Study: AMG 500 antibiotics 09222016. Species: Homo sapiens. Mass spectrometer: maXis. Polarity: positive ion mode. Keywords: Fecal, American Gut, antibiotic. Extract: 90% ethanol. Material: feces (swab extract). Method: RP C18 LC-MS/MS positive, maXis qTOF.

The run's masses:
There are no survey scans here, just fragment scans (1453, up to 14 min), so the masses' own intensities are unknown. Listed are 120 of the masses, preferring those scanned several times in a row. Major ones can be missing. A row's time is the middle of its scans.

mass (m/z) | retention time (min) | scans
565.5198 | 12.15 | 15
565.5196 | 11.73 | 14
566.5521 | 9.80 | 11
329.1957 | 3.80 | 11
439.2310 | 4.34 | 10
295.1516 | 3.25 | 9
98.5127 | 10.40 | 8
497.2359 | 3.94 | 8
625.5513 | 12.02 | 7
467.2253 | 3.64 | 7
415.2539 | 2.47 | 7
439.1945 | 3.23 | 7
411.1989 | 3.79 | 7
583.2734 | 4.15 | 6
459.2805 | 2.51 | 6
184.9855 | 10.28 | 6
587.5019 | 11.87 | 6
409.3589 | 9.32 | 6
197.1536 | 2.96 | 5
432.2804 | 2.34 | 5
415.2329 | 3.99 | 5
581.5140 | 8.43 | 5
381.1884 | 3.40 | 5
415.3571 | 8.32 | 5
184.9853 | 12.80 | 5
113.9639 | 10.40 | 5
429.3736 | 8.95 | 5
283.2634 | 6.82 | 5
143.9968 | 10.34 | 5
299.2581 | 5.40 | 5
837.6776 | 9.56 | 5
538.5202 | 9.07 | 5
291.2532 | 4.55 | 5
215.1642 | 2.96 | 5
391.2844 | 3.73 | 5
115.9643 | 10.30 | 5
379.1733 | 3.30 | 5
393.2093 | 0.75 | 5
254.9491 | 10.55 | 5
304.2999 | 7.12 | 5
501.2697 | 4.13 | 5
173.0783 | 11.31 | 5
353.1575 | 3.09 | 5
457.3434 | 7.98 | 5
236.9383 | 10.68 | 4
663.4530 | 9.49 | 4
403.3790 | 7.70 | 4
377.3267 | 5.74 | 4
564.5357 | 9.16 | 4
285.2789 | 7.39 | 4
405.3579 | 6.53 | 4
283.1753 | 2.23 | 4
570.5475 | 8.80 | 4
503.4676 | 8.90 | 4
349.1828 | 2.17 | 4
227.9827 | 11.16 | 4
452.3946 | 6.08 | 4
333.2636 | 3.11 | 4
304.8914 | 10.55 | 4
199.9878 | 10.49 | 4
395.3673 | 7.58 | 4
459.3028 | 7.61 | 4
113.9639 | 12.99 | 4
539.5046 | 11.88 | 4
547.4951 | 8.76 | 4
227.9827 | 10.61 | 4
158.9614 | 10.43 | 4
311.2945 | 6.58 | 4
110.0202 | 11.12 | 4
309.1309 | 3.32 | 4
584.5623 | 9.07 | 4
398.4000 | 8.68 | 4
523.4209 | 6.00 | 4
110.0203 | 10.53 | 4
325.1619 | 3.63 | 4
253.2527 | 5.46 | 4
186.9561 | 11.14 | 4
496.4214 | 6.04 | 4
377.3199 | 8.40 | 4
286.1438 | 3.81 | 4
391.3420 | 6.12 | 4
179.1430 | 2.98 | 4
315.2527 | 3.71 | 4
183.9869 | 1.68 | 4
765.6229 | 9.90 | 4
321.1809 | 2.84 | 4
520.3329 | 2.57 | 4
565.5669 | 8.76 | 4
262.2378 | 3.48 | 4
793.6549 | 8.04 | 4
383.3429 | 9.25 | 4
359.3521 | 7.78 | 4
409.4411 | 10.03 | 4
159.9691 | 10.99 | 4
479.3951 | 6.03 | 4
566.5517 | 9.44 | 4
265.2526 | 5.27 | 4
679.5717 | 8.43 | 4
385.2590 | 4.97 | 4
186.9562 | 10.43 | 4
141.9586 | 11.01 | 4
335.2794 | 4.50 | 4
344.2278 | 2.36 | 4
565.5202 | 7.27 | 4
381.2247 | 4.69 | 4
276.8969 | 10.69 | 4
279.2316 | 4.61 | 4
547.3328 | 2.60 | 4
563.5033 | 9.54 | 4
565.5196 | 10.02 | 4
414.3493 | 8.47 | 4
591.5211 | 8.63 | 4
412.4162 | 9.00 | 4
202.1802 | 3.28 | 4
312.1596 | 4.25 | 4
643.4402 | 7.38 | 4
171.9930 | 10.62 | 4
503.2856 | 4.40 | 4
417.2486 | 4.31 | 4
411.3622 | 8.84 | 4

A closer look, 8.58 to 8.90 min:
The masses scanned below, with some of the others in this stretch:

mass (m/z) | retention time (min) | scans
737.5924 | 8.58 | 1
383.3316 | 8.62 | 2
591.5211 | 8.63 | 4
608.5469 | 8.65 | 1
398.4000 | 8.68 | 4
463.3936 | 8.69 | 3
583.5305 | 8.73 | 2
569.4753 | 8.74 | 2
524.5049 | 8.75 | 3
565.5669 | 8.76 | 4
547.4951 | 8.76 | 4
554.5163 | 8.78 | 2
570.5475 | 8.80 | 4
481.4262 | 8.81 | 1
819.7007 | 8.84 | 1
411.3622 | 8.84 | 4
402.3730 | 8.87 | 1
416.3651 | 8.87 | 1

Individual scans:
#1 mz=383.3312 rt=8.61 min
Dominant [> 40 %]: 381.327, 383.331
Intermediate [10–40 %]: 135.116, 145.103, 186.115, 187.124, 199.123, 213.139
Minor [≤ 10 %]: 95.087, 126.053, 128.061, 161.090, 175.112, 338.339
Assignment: Ion formula probably C27H43O+. This scan alone may not settle the call.

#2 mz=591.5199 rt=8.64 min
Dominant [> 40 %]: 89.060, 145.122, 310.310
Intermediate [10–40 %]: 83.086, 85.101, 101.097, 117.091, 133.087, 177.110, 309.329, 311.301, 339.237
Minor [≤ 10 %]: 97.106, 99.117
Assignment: Ion formula probably C34H71O7+. (p = 0.61).
Peak assignments: 83.086 = C6H11+; 85.101 = C6H13+; 99.117 = C7H15+; 101.097 = C6H13O+; 117.091 = C6H13O2+; 145.122 = C8H17O2+; 339.237 = C16H35O7+

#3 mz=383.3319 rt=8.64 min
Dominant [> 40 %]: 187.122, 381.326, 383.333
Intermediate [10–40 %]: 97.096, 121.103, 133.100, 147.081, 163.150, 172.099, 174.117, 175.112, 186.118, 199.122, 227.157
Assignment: Unassigned.

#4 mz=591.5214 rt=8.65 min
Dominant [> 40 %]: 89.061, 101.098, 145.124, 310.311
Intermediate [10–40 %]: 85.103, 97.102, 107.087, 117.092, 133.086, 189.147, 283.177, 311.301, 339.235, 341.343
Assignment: Fragments with one fitting formula: 133.086 C6H13O3+. Often a marker: 133.086 (polyethylene glycol unit); isomers are possible.

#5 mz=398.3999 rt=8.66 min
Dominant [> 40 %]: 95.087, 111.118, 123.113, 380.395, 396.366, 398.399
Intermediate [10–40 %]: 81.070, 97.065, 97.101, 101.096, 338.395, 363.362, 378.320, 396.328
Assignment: Precursor loses H2O + NH3 to 363.362. Fragments with one fitting formula: 101.096 C6H13O+, 97.101 C7H13+, 97.065 C6H9O+, 81.070 C6H9+.

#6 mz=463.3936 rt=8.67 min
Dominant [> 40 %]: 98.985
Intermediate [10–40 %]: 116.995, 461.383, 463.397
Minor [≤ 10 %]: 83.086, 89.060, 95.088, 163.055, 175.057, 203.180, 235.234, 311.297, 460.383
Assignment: Ion formula probably C26H56O4P+. (p = 0.51).
Peak assignments: 98.985 = H4O4P+; 463.397 = C26H56O4P+ precursor

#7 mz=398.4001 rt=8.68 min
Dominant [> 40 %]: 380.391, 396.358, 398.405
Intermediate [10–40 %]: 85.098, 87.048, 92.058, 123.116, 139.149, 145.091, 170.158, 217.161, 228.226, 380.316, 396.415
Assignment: Precursor loses H2O to 380.391. Fragments with one fitting formula: 139.149 C10H19+.

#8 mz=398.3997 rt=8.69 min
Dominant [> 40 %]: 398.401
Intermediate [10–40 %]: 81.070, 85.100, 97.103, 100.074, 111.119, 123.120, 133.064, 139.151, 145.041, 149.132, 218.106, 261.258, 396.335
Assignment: Ion formula probably C25H52NO2+.

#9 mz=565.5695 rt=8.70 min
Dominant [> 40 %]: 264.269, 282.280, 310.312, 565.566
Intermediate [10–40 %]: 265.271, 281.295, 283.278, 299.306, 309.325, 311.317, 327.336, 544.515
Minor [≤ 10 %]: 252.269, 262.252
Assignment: Tentatively N-[2-(hexadecanoylamino)ethyl]octadecanamide, CCCCCCCCCCCCCCCCCC(=O)NCCNC(=O)CCCCCCCCCCCCCCC or a related isomer (C36H72N2O2, [M+H]+). (p = 0.70).
Peak assignments: 252.269 = C17H34N+; 262.252 = C18H32N+; 264.269 = C18H34N+; 281.295 = C18H37N2+; 282.280 = C18H36NO+; 299.306 = C18H39N2O+; 310.312 = C20H40NO+; 327.336 = C20H43N2O+; 565.566 = C36H73N2O2+ precursor

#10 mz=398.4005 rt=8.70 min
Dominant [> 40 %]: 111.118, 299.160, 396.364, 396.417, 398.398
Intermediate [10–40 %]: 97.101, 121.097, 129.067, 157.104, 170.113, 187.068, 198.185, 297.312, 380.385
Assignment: Fragments with one fitting formula: 121.097 C4H13N2O2+, 97.101 C7H13+.

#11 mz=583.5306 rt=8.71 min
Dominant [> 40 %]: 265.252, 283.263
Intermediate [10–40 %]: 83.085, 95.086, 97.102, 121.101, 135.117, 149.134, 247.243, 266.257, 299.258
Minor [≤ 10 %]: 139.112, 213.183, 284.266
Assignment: C36H71O5+; most likely C36H70O5 as [M+H]+. No structure assigned. (p = 0.95). Likely class: Fatty Acyls.
Peak assignments: 83.085 = C6H11+; 95.086 = C7H11+; 121.101 = C9H13+; 135.117 = C10H15+; 139.112 = C9H15O+; 265.252 = C18H33O+; 283.263 = C18H35O2+; 299.258 = C18H35O3+
Chance of each structure for C36H70O5 [M+H]+: 12-(12-hydroxyoctadecanoyloxy)octadecanoic acid, CCCCCCC(O)CCCCCCCCCCC(=O)OC(CCCCCC)CCCCCCCCCCC(=O)O (0.13); 12-(7-hydroxyoctadecanoyloxy)octadecanoic acid, CCCCCCCCCCCC(O)CCCCCC(=O)OC(CCCCCC)CCCCCCCCCCC(=O)O (0.06); something else (0.81)

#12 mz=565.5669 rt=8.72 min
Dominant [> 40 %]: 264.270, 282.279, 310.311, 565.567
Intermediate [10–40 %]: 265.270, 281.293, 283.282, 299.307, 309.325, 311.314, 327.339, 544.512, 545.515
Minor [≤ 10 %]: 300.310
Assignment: Tentatively N-[2-(hexadecanoylamino)ethyl]octadecanamide, CCCCCCCCCCCCCCCCCC(=O)NCCNC(=O)CCCCCCCCCCCCCCC or a related isomer (C36H72N2O2, [M+H]+). (p = 0.70).
Peak assignments: 264.270 = C18H34N+; 282.279 = C18H36NO+; 299.307 = C18H39N2O+; 310.311 = C20H40NO+; 327.339 = C20H43N2O+; 565.567 = C36H73N2O2+ precursor

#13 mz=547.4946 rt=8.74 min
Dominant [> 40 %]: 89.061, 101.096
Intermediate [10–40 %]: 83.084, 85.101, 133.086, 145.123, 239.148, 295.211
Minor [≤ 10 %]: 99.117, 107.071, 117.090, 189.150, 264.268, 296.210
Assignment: Fragments with one fitting formula: 133.086 C6H13O3+, 101.096 C6H13O+, 99.117 C7H15+, 85.101 C6H13+. Often a marker: 133.086 (polyethylene glycol unit); isomers are possible.

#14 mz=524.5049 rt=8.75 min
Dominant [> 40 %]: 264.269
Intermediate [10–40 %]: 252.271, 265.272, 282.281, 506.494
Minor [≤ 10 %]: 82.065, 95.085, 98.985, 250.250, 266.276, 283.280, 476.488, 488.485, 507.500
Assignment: A weak lead: Cer 33:1;O2, C33H65NO3, [M+H]+. (p = 0.63).
Peak assignments: 264.269 = C18H34N+; 488.485 = C33H62NO+ (2 H2O lost); 506.494 = C33H64NO2+ (H2O lost)

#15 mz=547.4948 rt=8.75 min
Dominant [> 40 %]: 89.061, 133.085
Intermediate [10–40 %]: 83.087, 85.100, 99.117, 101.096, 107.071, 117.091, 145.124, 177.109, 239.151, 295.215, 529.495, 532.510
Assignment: Fragments with one fitting formula: 117.091 C6H13O2+, 101.096 C6H13O+, 99.117 C7H15+.

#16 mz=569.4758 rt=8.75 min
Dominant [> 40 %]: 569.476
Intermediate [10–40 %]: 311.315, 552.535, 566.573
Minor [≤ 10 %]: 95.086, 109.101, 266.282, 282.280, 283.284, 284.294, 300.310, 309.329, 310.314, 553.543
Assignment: Fragments with one fitting formula: 109.101 C8H13+, 95.086 C7H11+.

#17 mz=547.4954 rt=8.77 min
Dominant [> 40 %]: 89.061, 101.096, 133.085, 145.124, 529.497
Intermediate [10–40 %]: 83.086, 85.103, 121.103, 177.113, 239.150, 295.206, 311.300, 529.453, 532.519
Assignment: Fragments with one fitting formula: 101.096 C6H13O+.

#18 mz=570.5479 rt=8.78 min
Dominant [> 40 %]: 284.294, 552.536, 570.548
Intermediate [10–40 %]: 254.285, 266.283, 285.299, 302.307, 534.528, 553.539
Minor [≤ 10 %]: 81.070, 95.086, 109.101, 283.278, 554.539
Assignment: A weak lead: Cer 35:0;O3, C35H71NO4, [M+H]+. (p = 0.51).
Peak assignments: 81.070 = C6H9+; 95.086 = C7H11+; 109.101 = C8H13+; 254.285 = C17H36N+; 284.294 = C18H38NO+; 552.536 = C35H70NO3+ (H2O lost); 570.548 = C35H72NO4+ precursor

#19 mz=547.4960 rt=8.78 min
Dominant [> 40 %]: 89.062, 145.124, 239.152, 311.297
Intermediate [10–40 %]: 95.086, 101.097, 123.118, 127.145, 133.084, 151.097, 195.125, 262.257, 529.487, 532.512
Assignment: Precursor loses H2O to 529.487. Fragments with one fitting formula: 151.097 C6H15O4+.

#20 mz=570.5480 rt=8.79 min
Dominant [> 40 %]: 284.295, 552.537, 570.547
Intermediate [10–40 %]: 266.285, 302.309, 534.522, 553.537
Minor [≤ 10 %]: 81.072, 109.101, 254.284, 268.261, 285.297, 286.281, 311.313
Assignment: A weak lead: Cer 35:0;O3, C35H71NO4, [M+H]+. This scan alone may not settle the call. (p = 0.58).
Peak assignments: 109.101 = C8H13+; 254.284 = C17H36N+; 266.285 = C18H36N+; 284.295 = C18H38NO+; 552.537 = C35H70NO3+ (H2O lost); 570.547 = C35H72NO4+ precursor

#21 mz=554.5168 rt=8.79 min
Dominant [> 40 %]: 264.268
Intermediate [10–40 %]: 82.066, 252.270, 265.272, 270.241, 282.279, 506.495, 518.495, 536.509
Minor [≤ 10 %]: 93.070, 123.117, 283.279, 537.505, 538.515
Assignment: C34H68NO4+; most likely C34H67NO4 as [M+H]+. No structure assigned. This scan alone may not settle the call. (p = 0.79).
Peak assignments: 93.070 = C7H9+; 123.117 = C9H15+; 252.270 = C17H34N+; 264.268 = C18H34N+; 282.279 = C18H36NO+; 506.495 = C33H64NO2+ (CH4O2 lost); 518.495 = C34H64NO2+ (2 H2O lost)

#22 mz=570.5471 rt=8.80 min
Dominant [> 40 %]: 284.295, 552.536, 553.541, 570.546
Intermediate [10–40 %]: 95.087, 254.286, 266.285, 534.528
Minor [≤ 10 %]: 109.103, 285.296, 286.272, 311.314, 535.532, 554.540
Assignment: C35H72NO4+; most likely C35H71NO4 as [M+H]+. No structure assigned. This scan alone may not settle the call. (p = 0.87).
Peak assignments: 266.285 = C18H36N+; 284.295 = C18H38NO+; 552.536 = C35H70NO3+ (H2O lost); 570.546 = C35H72NO4+ precursor

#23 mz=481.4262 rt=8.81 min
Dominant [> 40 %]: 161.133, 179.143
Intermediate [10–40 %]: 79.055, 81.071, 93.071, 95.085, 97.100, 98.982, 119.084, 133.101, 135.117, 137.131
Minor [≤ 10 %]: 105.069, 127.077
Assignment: Candidate ion formulas, none certain: C30H57O4+, score 0.65. The first would be C30H56O4 as [M+H]+. If C30H57O4+: fragment formulas: 179.143 C12H19O+, 161.133 C12H17+, 135.117 C10H15+, 133.101 C10H13+, 105.069 C8H9+, 97.100 C7H13+, 95.085 C7H11+.

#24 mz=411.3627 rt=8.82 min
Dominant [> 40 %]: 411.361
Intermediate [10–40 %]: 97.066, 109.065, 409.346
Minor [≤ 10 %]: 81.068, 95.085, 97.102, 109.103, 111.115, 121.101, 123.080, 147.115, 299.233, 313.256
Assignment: Ion formula probably C29H47O+.

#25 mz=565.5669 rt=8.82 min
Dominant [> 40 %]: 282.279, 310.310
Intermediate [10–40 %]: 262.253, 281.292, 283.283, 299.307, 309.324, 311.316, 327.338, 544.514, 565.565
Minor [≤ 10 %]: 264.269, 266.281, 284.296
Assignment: Likely N-[2-(hexadecanoylamino)ethyl]octadecanamide, CCCCCCCCCCCCCCCCCC(=O)NCCNC(=O)CCCCCCCCCCCCCCC or a close isomer (C36H72N2O2, [M+H]+). (p = 0.70).
Peak assignments: 262.253 = C18H32N+; 264.269 = C18H34N+; 282.279 = C18H36NO+; 284.296 = C18H38NO+; 310.310 = C20H40NO+; 327.338 = C20H43N2O+; 565.565 = C36H73N2O2+ precursor

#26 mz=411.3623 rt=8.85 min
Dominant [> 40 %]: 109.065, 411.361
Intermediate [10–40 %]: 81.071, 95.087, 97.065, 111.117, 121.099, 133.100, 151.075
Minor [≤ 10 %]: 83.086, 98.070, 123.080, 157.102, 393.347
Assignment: Ion formula probably C29H47O+. This scan alone may not settle the call. (p = 0.83).
Peak assignments: 83.086 = C6H11+; 97.065 = C6H9O+; 109.065 = C7H9O+; 111.117 = C8H15+; 123.080 = C8H11O+
Chance of each structure for C29H46O [M+H]+: CCC(=CCC(C)C)C(C)C1CCC2C3CCC4=CC(=O)CCC4(C)C3CCC12C (0.10); C=C(CCC(C)C1CCC2C3CCC4=CC(=O)CCC4(C)C3CCC12C)C(C)(C)C (0.07); Stigmasta-4,22-dien-3-one, CCC(C=CC(C)C1CCC2C3CCC4=CC(=O)CCC4(C)C3CCC12C)C(C)C (0.06); C=C(C)C(C)(C)CCC(C)C1CCC2C3CCC4=CC(=O)CCC4(C)C3CCC12C (0.04); something else (0.73)

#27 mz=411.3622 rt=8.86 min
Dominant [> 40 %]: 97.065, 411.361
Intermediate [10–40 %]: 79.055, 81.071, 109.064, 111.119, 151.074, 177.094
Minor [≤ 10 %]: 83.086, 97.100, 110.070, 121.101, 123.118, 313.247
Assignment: Ion formula probably C29H47O+. This scan alone may not settle the call. (p = 0.83).
Peak assignments: 79.055 = C6H7+; 81.071 = C6H9+; 83.086 = C6H11+; 97.065 = C6H9O+; 97.100 = C7H13+; 109.064 = C7H9O+; 121.101 = C9H13+; 123.118 = C9H15+; 411.361 = C29H47O+ precursor
Chance of each structure for C29H46O [M+H]+: CCC(=CCC(C)C)C(C)C1CCC2C3CCC4=CC(=O)CCC4(C)C3CCC12C (0.10); C=C(CCC(C)C1CCC2C3CCC4=CC(=O)CCC4(C)C3CCC12C)C(C)(C)C (0.07); Stigmasta-4,22-dien-3-one, CCC(C=CC(C)C1CCC2C3CCC4=CC(=O)CCC4(C)C3CCC12C)C(C)C (0.06); C=C(C)C(C)(C)CCC(C)C1CCC2C3CCC4=CC(=O)CCC4(C)C3CCC12C (0.04); something else (0.73)

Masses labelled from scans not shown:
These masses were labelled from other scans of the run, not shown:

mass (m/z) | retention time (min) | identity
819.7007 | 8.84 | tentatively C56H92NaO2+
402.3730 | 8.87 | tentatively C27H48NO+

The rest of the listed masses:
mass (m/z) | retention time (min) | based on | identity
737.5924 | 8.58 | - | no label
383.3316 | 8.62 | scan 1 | tentatively C27H43O+
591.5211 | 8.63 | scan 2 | tentatively C34H71O7+, in a PEG-type series, so probably a contaminant
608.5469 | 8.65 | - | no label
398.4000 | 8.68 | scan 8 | tentatively C25H52NO2+
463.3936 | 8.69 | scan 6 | tentatively C26H56O4P+
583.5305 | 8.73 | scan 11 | probably C36H70O5 [M+H]+
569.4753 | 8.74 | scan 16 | no label
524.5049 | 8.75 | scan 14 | tentatively Cer 33:1;O2, C33H65NO3 [M+H]+
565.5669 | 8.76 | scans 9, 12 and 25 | likely N-[2-(hexadecanoylamino)ethyl]octadecanamide or an isomer, C36H72N2O2 [M+H]+, usually a lab contaminant
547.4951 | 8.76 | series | probably an ethoxylated polymer, in a series 44.026 Da apart in neutral mass
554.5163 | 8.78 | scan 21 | probably C34H67NO4 [M+H]+
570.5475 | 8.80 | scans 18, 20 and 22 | tentatively Cer 35:0;O3, C35H71NO4 [M+H]+
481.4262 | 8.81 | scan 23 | no label
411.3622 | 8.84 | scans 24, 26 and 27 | tentatively C29H47O+
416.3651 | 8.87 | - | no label